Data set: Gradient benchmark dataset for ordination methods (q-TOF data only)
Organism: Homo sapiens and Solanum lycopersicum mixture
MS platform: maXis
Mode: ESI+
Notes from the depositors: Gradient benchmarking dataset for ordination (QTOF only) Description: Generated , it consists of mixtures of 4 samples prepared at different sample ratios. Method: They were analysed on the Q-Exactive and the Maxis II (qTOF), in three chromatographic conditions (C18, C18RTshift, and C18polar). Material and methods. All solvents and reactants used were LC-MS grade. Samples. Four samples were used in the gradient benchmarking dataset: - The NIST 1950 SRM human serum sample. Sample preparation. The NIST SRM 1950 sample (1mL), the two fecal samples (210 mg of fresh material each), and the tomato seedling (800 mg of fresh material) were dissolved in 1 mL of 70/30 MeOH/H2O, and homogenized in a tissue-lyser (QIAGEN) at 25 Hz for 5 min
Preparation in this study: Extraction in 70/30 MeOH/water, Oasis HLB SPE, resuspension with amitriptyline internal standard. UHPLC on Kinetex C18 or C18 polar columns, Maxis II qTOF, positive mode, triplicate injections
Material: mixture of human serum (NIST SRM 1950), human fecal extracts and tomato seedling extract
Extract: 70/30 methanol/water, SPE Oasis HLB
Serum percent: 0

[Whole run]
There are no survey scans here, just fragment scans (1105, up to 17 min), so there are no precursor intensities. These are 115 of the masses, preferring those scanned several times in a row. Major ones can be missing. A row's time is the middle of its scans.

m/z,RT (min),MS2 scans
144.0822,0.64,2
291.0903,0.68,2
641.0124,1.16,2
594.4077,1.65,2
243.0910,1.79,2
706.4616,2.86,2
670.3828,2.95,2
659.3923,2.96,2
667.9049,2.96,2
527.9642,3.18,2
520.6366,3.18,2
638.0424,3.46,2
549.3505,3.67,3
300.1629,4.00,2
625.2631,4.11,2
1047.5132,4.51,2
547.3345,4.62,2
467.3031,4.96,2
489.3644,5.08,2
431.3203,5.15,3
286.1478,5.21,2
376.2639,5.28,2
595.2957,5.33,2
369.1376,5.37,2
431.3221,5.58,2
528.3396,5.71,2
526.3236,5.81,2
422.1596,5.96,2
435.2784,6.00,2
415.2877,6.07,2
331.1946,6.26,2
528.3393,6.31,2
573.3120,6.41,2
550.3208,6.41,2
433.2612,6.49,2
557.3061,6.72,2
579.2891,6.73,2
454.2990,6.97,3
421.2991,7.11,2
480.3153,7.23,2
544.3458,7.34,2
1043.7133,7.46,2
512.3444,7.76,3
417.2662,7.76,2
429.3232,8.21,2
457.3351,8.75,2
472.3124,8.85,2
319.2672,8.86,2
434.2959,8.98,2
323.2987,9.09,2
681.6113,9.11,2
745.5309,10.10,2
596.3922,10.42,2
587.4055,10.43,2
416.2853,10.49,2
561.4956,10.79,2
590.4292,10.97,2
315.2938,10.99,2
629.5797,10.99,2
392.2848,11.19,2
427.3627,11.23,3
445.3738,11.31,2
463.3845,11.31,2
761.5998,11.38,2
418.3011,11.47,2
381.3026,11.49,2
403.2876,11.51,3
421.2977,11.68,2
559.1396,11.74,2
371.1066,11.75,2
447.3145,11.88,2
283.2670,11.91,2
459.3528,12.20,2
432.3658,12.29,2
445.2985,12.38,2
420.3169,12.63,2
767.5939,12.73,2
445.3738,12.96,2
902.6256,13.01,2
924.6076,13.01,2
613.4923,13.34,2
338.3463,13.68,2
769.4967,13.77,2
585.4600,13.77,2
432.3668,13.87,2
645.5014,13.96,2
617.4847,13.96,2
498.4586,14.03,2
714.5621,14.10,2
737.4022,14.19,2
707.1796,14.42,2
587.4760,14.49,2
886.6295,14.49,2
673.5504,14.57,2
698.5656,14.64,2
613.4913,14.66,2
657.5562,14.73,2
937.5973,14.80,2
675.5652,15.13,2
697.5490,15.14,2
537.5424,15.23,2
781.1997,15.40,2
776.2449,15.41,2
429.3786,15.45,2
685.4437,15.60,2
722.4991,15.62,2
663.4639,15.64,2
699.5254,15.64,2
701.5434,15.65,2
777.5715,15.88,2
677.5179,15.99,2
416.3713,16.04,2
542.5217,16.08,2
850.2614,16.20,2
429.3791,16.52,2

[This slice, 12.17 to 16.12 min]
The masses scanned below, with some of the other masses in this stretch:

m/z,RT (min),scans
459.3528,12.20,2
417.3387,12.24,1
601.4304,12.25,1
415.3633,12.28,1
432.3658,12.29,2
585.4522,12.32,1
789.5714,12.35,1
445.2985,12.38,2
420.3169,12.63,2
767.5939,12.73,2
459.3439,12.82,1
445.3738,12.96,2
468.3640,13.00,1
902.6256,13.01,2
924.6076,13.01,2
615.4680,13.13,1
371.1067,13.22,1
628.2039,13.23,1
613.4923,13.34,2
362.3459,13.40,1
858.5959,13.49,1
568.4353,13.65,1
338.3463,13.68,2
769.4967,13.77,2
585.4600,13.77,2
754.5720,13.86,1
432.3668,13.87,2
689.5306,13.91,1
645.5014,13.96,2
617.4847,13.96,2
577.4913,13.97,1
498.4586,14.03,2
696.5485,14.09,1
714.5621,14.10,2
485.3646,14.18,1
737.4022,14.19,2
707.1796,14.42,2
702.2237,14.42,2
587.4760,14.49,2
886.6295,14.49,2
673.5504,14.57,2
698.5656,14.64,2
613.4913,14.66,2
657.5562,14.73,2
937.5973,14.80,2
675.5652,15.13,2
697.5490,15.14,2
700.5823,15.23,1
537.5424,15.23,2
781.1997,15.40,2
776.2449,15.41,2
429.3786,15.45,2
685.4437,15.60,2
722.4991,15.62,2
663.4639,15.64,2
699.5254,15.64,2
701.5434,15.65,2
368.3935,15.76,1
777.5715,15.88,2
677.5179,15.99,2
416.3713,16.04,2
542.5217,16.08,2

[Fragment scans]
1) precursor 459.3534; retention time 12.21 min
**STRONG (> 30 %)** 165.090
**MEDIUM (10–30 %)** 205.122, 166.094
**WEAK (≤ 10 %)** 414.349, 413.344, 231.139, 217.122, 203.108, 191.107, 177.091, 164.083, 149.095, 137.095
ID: Likely formula C29H46O4 ([M+H]+, ion C29H47O4+). Estimated probability 0.88. Class: Prenol lipids.
Candidates for C29H46O4 [M+H]+, with the chance of each:
  0.13 CC(=CCCC(C)CCCC(C)CCCC1(C)CCc2c(C)c(O)c(C)c(C)c2O1)C(=O)O (in silico)
  0.10 Cc1c(C)c2c(c(C=O)c1O)CCC(C)(C(=O)CCC(C)CCCC(C)CCCC(C)C)O2
  0.77 something else
Annotated peaks:
  217.122 C14H17O2+
  205.122 C13H17O2+
  203.108 C13H15O2+
  191.107 C12H15O2+
  177.091 C11H13O2+
  165.090 C10H13O2+
  149.095 C10H13O+
  137.095 C9H13O+

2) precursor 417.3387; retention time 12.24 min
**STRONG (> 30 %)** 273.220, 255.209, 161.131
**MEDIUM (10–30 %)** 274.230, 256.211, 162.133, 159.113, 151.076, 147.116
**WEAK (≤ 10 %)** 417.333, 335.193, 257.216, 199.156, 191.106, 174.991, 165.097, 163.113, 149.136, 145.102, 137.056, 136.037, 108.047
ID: [M+H]+ of C27H44O3; a weak lead is Tigogenin, CC1CCC2(OC1)OC1CC3C4CCC5CC(O)CCC5(C)C4CCC3(C)C1C2C or something close to it. This scan alone may not settle the call. Estimated probability 0.66.
Candidates for C27H44O3 [M+H]+, with the chance of each:
  0.31 Tigogenin, CC1CCC2(OC1)OC1CC3C4CCC5CC(O)CCC5(C)C4CCC3(C)C1C2C
  0.17 CC1CCC2(OC1)OC1CC3C4CCC5CCC(O)CC5(C)C4CCC3(C)C1C2C
  0.06 CC1CCC2(OC1)OC1CC3C4CCC5CCCCC5(C)C4CC(O)C3(C)C1C2C
  0.04 CC1=C(CCC(C)CO)OC2CC3C4CCC5CC(O)CCC5(C)C4CCC3(C)C12
  0.42 something else
Annotated peaks:
  417.333 C27H45O3+ precursor
  273.220 C19H29O+ (C8H16O2 lost)
  255.209 C19H27+ (C8H18O3 lost)
  191.106 C12H15O2+
  163.113 C11H15O+
  161.131 C12H17+
  151.076 C9H11O2+
  147.116 C11H15+
  145.102 C11H13+

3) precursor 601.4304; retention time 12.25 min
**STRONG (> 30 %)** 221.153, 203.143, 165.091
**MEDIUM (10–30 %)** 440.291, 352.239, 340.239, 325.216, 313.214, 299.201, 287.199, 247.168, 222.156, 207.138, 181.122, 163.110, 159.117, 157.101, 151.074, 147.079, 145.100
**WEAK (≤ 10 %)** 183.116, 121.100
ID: Ion formula probably C40H57O4+. Estimated probability 0.79.
Annotated peaks:
  325.216 C22H29O2+
  313.214 C21H29O2+
  299.201 C20H27O2+
  287.199 C19H27O2+
  247.168 C16H23O2+
  221.153 C14H21O2+
  207.138 C13H19O2+
  203.143 C14H19O+
  183.116 C14H15+
  181.122 C11H17O2+
  165.091 C10H13O2+
  163.110 C11H15O+
  159.117 C12H15+
  157.101 C12H13+
  151.074 C9H11O2+
  147.079 C10H11O+
  145.100 C11H13+
  121.100 C9H13+

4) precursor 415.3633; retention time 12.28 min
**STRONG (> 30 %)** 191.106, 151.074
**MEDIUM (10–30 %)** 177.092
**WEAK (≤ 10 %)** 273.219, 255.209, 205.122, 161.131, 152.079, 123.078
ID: Ion formula probably C28H47O2+. Estimated probability 0.87. Class: Prenol lipids.
Candidates for C28H46O2 [M+H]+, with the chance of each:
  0.24 CC(C)=CCCC(C)CCCC(C)CCCC1(C)CCc2cc(O)c(C)c(C)c2O1
  0.13 CC(C)=CCCC(C)CCCC(C)CCCC1(C)CCc2c(C)c(O)cc(C)c2O1
  0.63 something else
Annotated peaks:
  273.219 C19H29O+ (C9H18O lost)
  255.209 C19H27+ (C9H20O2 lost)
  205.122 C13H17O2+
  191.106 C12H15O2+
  177.092 C11H13O2+
  161.131 C12H17+
  151.074 C9H11O2+

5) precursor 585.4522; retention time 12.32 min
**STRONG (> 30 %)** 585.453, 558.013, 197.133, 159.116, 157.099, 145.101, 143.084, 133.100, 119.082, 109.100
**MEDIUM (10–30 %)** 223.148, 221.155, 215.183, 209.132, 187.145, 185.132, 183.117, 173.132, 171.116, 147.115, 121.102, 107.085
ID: Ion formula probably C37H61O5+.
Annotated peaks:
  585.453 C37H61O5+ precursor
  223.148 C17H19+
  221.155 C14H21O2+
  209.132 C16H17+
  197.133 C15H17+
  185.132 C14H17+
  183.117 C14H15+
  173.132 C13H17+
  171.116 C13H15+
  159.116 C12H15+
  157.099 C12H13+
  145.101 C11H13+
  143.084 C11H11+
  133.100 C10H13+
  121.102 C9H13+
  109.100 C8H13+
  107.085 C8H11+

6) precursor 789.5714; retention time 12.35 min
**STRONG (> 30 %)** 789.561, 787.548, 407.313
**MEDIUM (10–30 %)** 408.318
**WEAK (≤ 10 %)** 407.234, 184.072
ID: Ion formula probably C48H78NaO7+. Another ion of the same compound would help confirm this. Estimated probability 0.67.

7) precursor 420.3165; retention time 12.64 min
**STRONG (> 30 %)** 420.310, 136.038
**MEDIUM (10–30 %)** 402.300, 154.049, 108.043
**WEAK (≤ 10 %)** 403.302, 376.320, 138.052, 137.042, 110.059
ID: Likely 2-hydroxy-5-(octadecanoylamino)benzoic acid, CCCCCCCCCCCCCCCCCC(=O)Nc1ccc(O)c(C(=O)O)c1 or a close isomer (C25H41NO4, [M+H]+). Estimated probability 0.76. Class: Benzene and substituted derivatives.
Annotated peaks:
  420.310 C25H42NO4+ precursor
  402.300 C25H40NO3+ (H2O lost)
  376.320 C24H42NO2+ (CO2 lost)
  154.049 C7H8NO3+
  136.038 C7H6NO2+
  110.059 C6H8NO+
  108.043 C6H6NO+

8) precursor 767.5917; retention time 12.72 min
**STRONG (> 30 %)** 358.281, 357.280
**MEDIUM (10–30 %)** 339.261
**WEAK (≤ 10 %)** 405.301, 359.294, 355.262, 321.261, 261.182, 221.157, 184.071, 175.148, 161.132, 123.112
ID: Likely formula C48H78O7 ([M+H]+, ion C48H79O7+). Estimated probability 0.87. Class: Steroids and steroid derivatives.
Candidates for C48H78O7 [M+H]+, with the chance of each:
  0.12 CC(CCC(=O)OC1CCC2(C)C(C1)CC(O)C1C2CCC2(C)C(C(C)CCC(=O)O)CCC12)C1CCC2C3C(O)CC4CC(O)CCC4(C)C3CCC12C
  0.08 CC(CCC(=O)OC1CCC2(C)C(CCC3C2CC(O)C2(C)C(C(C)CCC(=O)O)CCC32)C1)C1CCC2C3CCC4CC(O)CCC4(C)C3CC(O)C12C
  0.03 CC(CCC(=O)O)C1CCC2C3C(O)CC4CC(OC(=O)CCC(C)C5CCC6C7CCC8CC(O)CCC8(C)C7CC(O)C56C)CCC4(C)C3CCC12C
  0.03 CC(CCC(=O)OC1CCC2(C)C(C1)CC(O)C1C2CCC2(C)C(C(C)CCC(=O)O)CCC12)C1CCC2C3CC(O)C4CC(O)CCC4(C)C3CCC12C
  0.03 CC(CCC(=O)OC1CC2CC(O)CCC2(C)C2CCC3(C)C(C(C)CCC(=O)O)CCC3C12)C1CCC2C3C(O)CC4CC(O)CCC4(C)C3CCC12C
  0.71 something else
Annotated peaks:
  357.280 C24H37O2+
  355.262 C24H35O2+
  261.182 C17H25O2+
  175.148 C13H19+
  161.132 C12H17+

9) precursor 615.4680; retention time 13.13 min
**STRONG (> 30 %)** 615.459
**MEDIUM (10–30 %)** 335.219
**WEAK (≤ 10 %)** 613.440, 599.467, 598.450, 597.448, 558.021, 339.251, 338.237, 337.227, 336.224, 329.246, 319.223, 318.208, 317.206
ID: Ion formula probably C36H64NaO6+. Estimated probability 0.56.
Annotated peaks:
  615.459 C36H64NaO6+ precursor
  597.448 C36H62NaO5+ (H2O lost)
  317.206 C18H30NaO3+

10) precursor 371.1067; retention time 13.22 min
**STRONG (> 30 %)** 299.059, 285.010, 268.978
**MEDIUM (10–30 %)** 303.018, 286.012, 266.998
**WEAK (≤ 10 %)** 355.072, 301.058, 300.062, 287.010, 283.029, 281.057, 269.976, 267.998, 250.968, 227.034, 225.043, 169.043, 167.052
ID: Reads as siloxane background ion. Estimated probability 0.95.

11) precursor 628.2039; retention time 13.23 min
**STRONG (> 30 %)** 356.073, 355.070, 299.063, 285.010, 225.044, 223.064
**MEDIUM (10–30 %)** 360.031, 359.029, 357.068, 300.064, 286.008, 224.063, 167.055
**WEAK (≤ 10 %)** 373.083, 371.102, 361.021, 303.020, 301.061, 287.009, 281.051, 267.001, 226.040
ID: Reads as siloxane background ion. Estimated probability 0.95.

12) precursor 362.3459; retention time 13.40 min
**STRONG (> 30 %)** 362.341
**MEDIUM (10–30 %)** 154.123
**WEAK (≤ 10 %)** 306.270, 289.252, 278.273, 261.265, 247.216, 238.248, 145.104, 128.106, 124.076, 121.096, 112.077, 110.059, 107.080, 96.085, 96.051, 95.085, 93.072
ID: Ion formula probably C24H44NO+. This scan alone may not settle the call.

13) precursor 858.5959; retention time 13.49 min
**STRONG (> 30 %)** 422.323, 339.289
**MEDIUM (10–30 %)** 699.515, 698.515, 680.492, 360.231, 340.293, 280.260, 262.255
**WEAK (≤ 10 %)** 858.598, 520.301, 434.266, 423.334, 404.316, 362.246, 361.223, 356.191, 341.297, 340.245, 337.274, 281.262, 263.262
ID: [M+H]+ of C46H84NO11P; a weak lead is CCCCCCCCC=CCCCCCCCC(=O)OCC(COP(=O)(O)OCCNC(=O)CCCC(=O)O)OC(=O)CCCCCCCC=CCCCCCCCC or something close to it. Estimated probability 0.61.
Annotated peaks:
  520.301 C25H47NO8P+
  404.316 C25H42NO3+
  339.289 C21H39O3+
  337.274 C21H37O3+
  280.260 C18H34NO+
  262.255 C18H32N+

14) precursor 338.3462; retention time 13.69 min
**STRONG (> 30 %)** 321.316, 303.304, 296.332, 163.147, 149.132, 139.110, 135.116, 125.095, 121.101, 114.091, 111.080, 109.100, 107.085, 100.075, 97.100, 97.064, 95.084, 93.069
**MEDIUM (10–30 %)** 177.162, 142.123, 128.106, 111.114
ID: Likely formula C22H43NO ([M+H]+, ion C22H44NO+). Estimated probability 0.98. Class: Fatty Acyls.
Annotated peaks:
  321.316 C22H41O+ (NH3 lost)
  303.304 C22H39+ (H2O + NH3 lost)
  296.332 C20H42N+ (C2H2O lost)
  177.162 C13H21+
  163.147 C12H19+
  149.132 C11H17+
  142.123 C8H16NO+ (C14H28 lost)
  139.110 C9H15O+ (C13H29N lost)
  135.116 C10H15+
  128.106 C7H14NO+
  125.095 C8H13O+
  121.101 C9H13+
  114.091 C6H12NO+
  111.080 C7H11O+
  109.100 C8H13+
  107.085 C8H11+
  100.075 C5H10NO+
  97.100 C7H13+
  97.064 C6H9O+
  95.084 C7H11+
  93.069 C7H9+

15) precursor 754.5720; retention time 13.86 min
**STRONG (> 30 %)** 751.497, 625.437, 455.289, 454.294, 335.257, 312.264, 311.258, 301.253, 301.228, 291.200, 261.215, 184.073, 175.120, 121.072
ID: Ion formula probably C43H81NO7P+.
Annotated peaks:
  455.289 C25H44O5P+
  454.294 C21H45NO7P+
  335.257 C21H35O3+
  311.258 C19H35O3+
  301.253 C21H33O+

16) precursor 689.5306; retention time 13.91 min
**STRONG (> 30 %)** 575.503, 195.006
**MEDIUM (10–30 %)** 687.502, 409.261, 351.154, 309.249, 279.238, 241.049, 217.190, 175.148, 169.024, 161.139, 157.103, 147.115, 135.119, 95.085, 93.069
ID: A weak lead: PE O-32:3, C37H70NO7P, [M+NH4]+. This scan alone may not settle the call. Estimated probability 0.58.
Annotated peaks:
  217.190 C11H25N2O2+
  175.148 C13H19+
  169.024 C6H5N2O4+
  157.103 C12H13+
  147.115 C11H15+
  135.119 C10H15+
  95.085 C7H11+
  93.069 C7H9+

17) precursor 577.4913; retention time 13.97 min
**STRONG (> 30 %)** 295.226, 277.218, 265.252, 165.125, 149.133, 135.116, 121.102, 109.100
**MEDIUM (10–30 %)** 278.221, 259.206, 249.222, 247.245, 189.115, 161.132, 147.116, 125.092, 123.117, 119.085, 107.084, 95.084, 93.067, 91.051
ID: Ion formula probably C36H65O5+. Estimated probability 0.63.
Annotated peaks:
  295.226 C18H31O3+
  277.218 C18H29O2+
  265.252 C18H33O+
  259.206 C18H27O+
  249.222 C17H29O+
  247.245 C18H31+
  161.132 C12H17+
  149.133 C11H17+
  147.116 C11H15+
  135.116 C10H15+
  123.117 C9H15+
  121.102 C9H13+
  119.085 C9H11+
  109.100 C8H13+
  107.084 C8H11+
  95.084 C7H11+

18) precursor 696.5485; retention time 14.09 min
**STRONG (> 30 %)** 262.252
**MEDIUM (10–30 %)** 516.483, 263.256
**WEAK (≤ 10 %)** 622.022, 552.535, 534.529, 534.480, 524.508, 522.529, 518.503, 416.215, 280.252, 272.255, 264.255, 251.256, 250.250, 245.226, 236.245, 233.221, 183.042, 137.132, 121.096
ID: Ion formula probably C40H74NO8+. Estimated probability 0.76.
Annotated peaks:
  552.535 C35H70NO3+ (C5H4O5 lost)
  534.529 C35H68NO2+ (C5H6O6 lost)
  524.508 C33H66NO3+ (C7H8O5 lost)
  522.529 C34H68NO2+ (C6H6O6 lost)
  262.252 C18H32N+
  250.250 C17H32N+
  245.226 C18H29+
  183.042 C12H7O2+
  137.132 C10H17+

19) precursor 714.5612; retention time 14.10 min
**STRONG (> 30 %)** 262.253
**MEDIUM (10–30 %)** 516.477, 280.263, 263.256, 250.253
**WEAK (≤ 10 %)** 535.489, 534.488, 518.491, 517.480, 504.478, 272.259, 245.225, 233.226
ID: Likely formula C40H75NO9 ([M+H]+, ion C40H76NO9+). Estimated probability 0.99. Class: Sphingolipids.
Annotated peaks:
  534.488 C34H64NO3+ (C6H12O6 lost)
  518.491 C34H64NO2+ (C6H12O7 lost)
  516.477 C34H62NO2+ (C6H14O7 lost)
  280.263 C18H34NO+
  272.259 C16H34NO2+
  262.253 C18H32N+
  250.253 C17H32N+
  245.225 C18H29+

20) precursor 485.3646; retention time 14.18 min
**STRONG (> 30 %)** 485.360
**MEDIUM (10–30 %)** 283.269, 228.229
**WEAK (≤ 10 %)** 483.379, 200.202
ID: Ion formula probably C31H49O4+. This scan alone may not settle the call.

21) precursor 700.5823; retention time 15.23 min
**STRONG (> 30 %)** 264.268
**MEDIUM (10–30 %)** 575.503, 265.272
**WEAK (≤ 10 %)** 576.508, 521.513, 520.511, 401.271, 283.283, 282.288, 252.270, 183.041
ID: Likely formula C40H77NO8 ([M+H]+, ion C40H78NO8+). Estimated probability 0.94. Class: Sphingolipids.
Annotated peaks:
  575.503 C37H67O4+
  520.511 C34H66NO2+ (C6H12O6 lost)
  264.268 C18H34N+
  252.270 C17H34N+

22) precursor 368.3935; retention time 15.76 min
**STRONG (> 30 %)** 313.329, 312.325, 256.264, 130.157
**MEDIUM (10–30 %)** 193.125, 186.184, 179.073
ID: Likely formula C24H49NO ([M+H]+, ion C24H50NO+). Estimated probability 0.96. Class: Fatty Acyls.
Candidates for C24H49NO [M+H]+, with the chance of each:
  0.29 N,N-dibutylhexadecanamide, CCCCCCCCCCCCCCCC(=O)N(CCCC)CCCC
  0.10 CCCCCCCCCCCCCCCC(=O)N(CC(C)C)CC(C)C (in silico)
  0.61 something else
Annotated peaks:
  312.325 C20H42NO+ (C4H8 lost)
  256.264 C16H34NO+ (C8H16 lost)
  186.184 C11H24NO+ (C13H26 lost)
  130.157 C8H20N+

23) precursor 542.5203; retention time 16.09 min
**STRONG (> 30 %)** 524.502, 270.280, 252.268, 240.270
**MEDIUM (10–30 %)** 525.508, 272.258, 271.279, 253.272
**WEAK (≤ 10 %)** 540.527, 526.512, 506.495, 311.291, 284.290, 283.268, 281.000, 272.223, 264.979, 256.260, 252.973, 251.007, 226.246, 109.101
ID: Likely formula C33H67NO4 ([M+H]+, ion C33H68NO4+). Estimated probability 0.97. Class: Sphingolipids.
Annotated peaks:
  524.502 C33H66NO3+ (H2O lost)
  506.495 C33H64NO2+ (2 H2O lost)
  311.291 C20H39O2+
  272.258 C16H34NO2+
  272.223 C15H30NO3+
  270.280 C17H36NO+
  252.268 C17H34N+
  240.270 C16H34N+
  109.101 C8H13+

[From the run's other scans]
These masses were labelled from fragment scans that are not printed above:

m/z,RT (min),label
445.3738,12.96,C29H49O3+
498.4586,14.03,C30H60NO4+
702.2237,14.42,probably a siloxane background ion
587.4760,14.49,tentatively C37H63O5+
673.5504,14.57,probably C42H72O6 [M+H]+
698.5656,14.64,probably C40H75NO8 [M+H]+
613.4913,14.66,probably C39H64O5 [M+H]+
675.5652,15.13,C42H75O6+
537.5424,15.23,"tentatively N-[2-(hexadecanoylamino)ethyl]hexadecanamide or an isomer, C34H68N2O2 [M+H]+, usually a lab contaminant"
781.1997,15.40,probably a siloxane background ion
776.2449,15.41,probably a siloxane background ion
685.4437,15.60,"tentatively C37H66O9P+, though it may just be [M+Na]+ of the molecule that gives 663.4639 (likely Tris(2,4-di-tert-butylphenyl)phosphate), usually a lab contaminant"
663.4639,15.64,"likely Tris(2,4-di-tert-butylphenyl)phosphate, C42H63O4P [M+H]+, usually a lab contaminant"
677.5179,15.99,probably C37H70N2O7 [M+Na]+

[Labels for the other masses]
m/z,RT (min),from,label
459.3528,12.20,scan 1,probably C29H46O4 [M+H]+
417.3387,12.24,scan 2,"tentatively Tigogenin or an isomer, C27H44O3 [M+H]+"
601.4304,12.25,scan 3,tentatively C40H57O4+
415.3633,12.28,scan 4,tentatively C28H47O2+
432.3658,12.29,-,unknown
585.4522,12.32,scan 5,tentatively C37H61O5+
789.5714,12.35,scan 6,tentatively C48H78NaO7+
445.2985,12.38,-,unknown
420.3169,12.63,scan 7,"likely 2-hydroxy-5-(octadecanoylamino)benzoic acid or an isomer, C25H41NO4 [M+H]+"
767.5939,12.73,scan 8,probably C48H78O7 [M+H]+
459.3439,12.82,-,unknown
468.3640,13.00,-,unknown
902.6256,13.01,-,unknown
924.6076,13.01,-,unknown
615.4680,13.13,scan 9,tentatively C36H64NaO6+
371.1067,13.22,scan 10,probably a siloxane background ion
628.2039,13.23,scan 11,probably a siloxane background ion
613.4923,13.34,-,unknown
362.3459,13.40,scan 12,tentatively C24H44NO+
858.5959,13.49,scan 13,"tentatively CCCCCCCCC=CCCCCCCCC(=O)OCC(COP(=O)(O)OCCNC(=O)CCCC(=O)O)OC(=O)CCCCCCCC=CCCCCCCCC or an isomer, C46H84NO11P [M+H]+"
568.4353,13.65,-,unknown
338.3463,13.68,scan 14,probably C22H43NO [M+H]+
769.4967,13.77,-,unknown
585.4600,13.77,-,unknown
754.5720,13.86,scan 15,tentatively C43H81NO7P+
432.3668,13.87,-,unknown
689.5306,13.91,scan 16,"tentatively PE O-32:3, C37H70NO7P [M+NH4]+"
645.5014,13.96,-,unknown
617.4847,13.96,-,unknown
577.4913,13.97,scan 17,tentatively C36H65O5+
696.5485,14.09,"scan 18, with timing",probably [M+H-H2O]+ of the molecule that gives 714.5621 (C40H75NO9)
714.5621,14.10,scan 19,probably C40H75NO9 [M+H]+
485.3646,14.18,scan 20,tentatively C31H49O4+
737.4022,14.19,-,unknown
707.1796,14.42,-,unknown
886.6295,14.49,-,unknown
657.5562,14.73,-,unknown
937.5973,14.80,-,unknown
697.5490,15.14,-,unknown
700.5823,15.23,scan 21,probably C40H77NO8 [M+H]+
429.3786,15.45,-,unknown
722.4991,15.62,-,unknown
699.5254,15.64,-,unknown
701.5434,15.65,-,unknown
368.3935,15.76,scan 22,probably C24H49NO [M+H]+
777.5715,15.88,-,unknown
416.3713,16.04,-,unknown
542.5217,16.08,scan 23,probably C33H67NO4 [M+H]+

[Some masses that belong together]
- At 14.10 min, 2 masses probably come from one molecule, C40H75NO9: 714.5621 [M+H]+ and 696.5485 [M+H-H2O]+.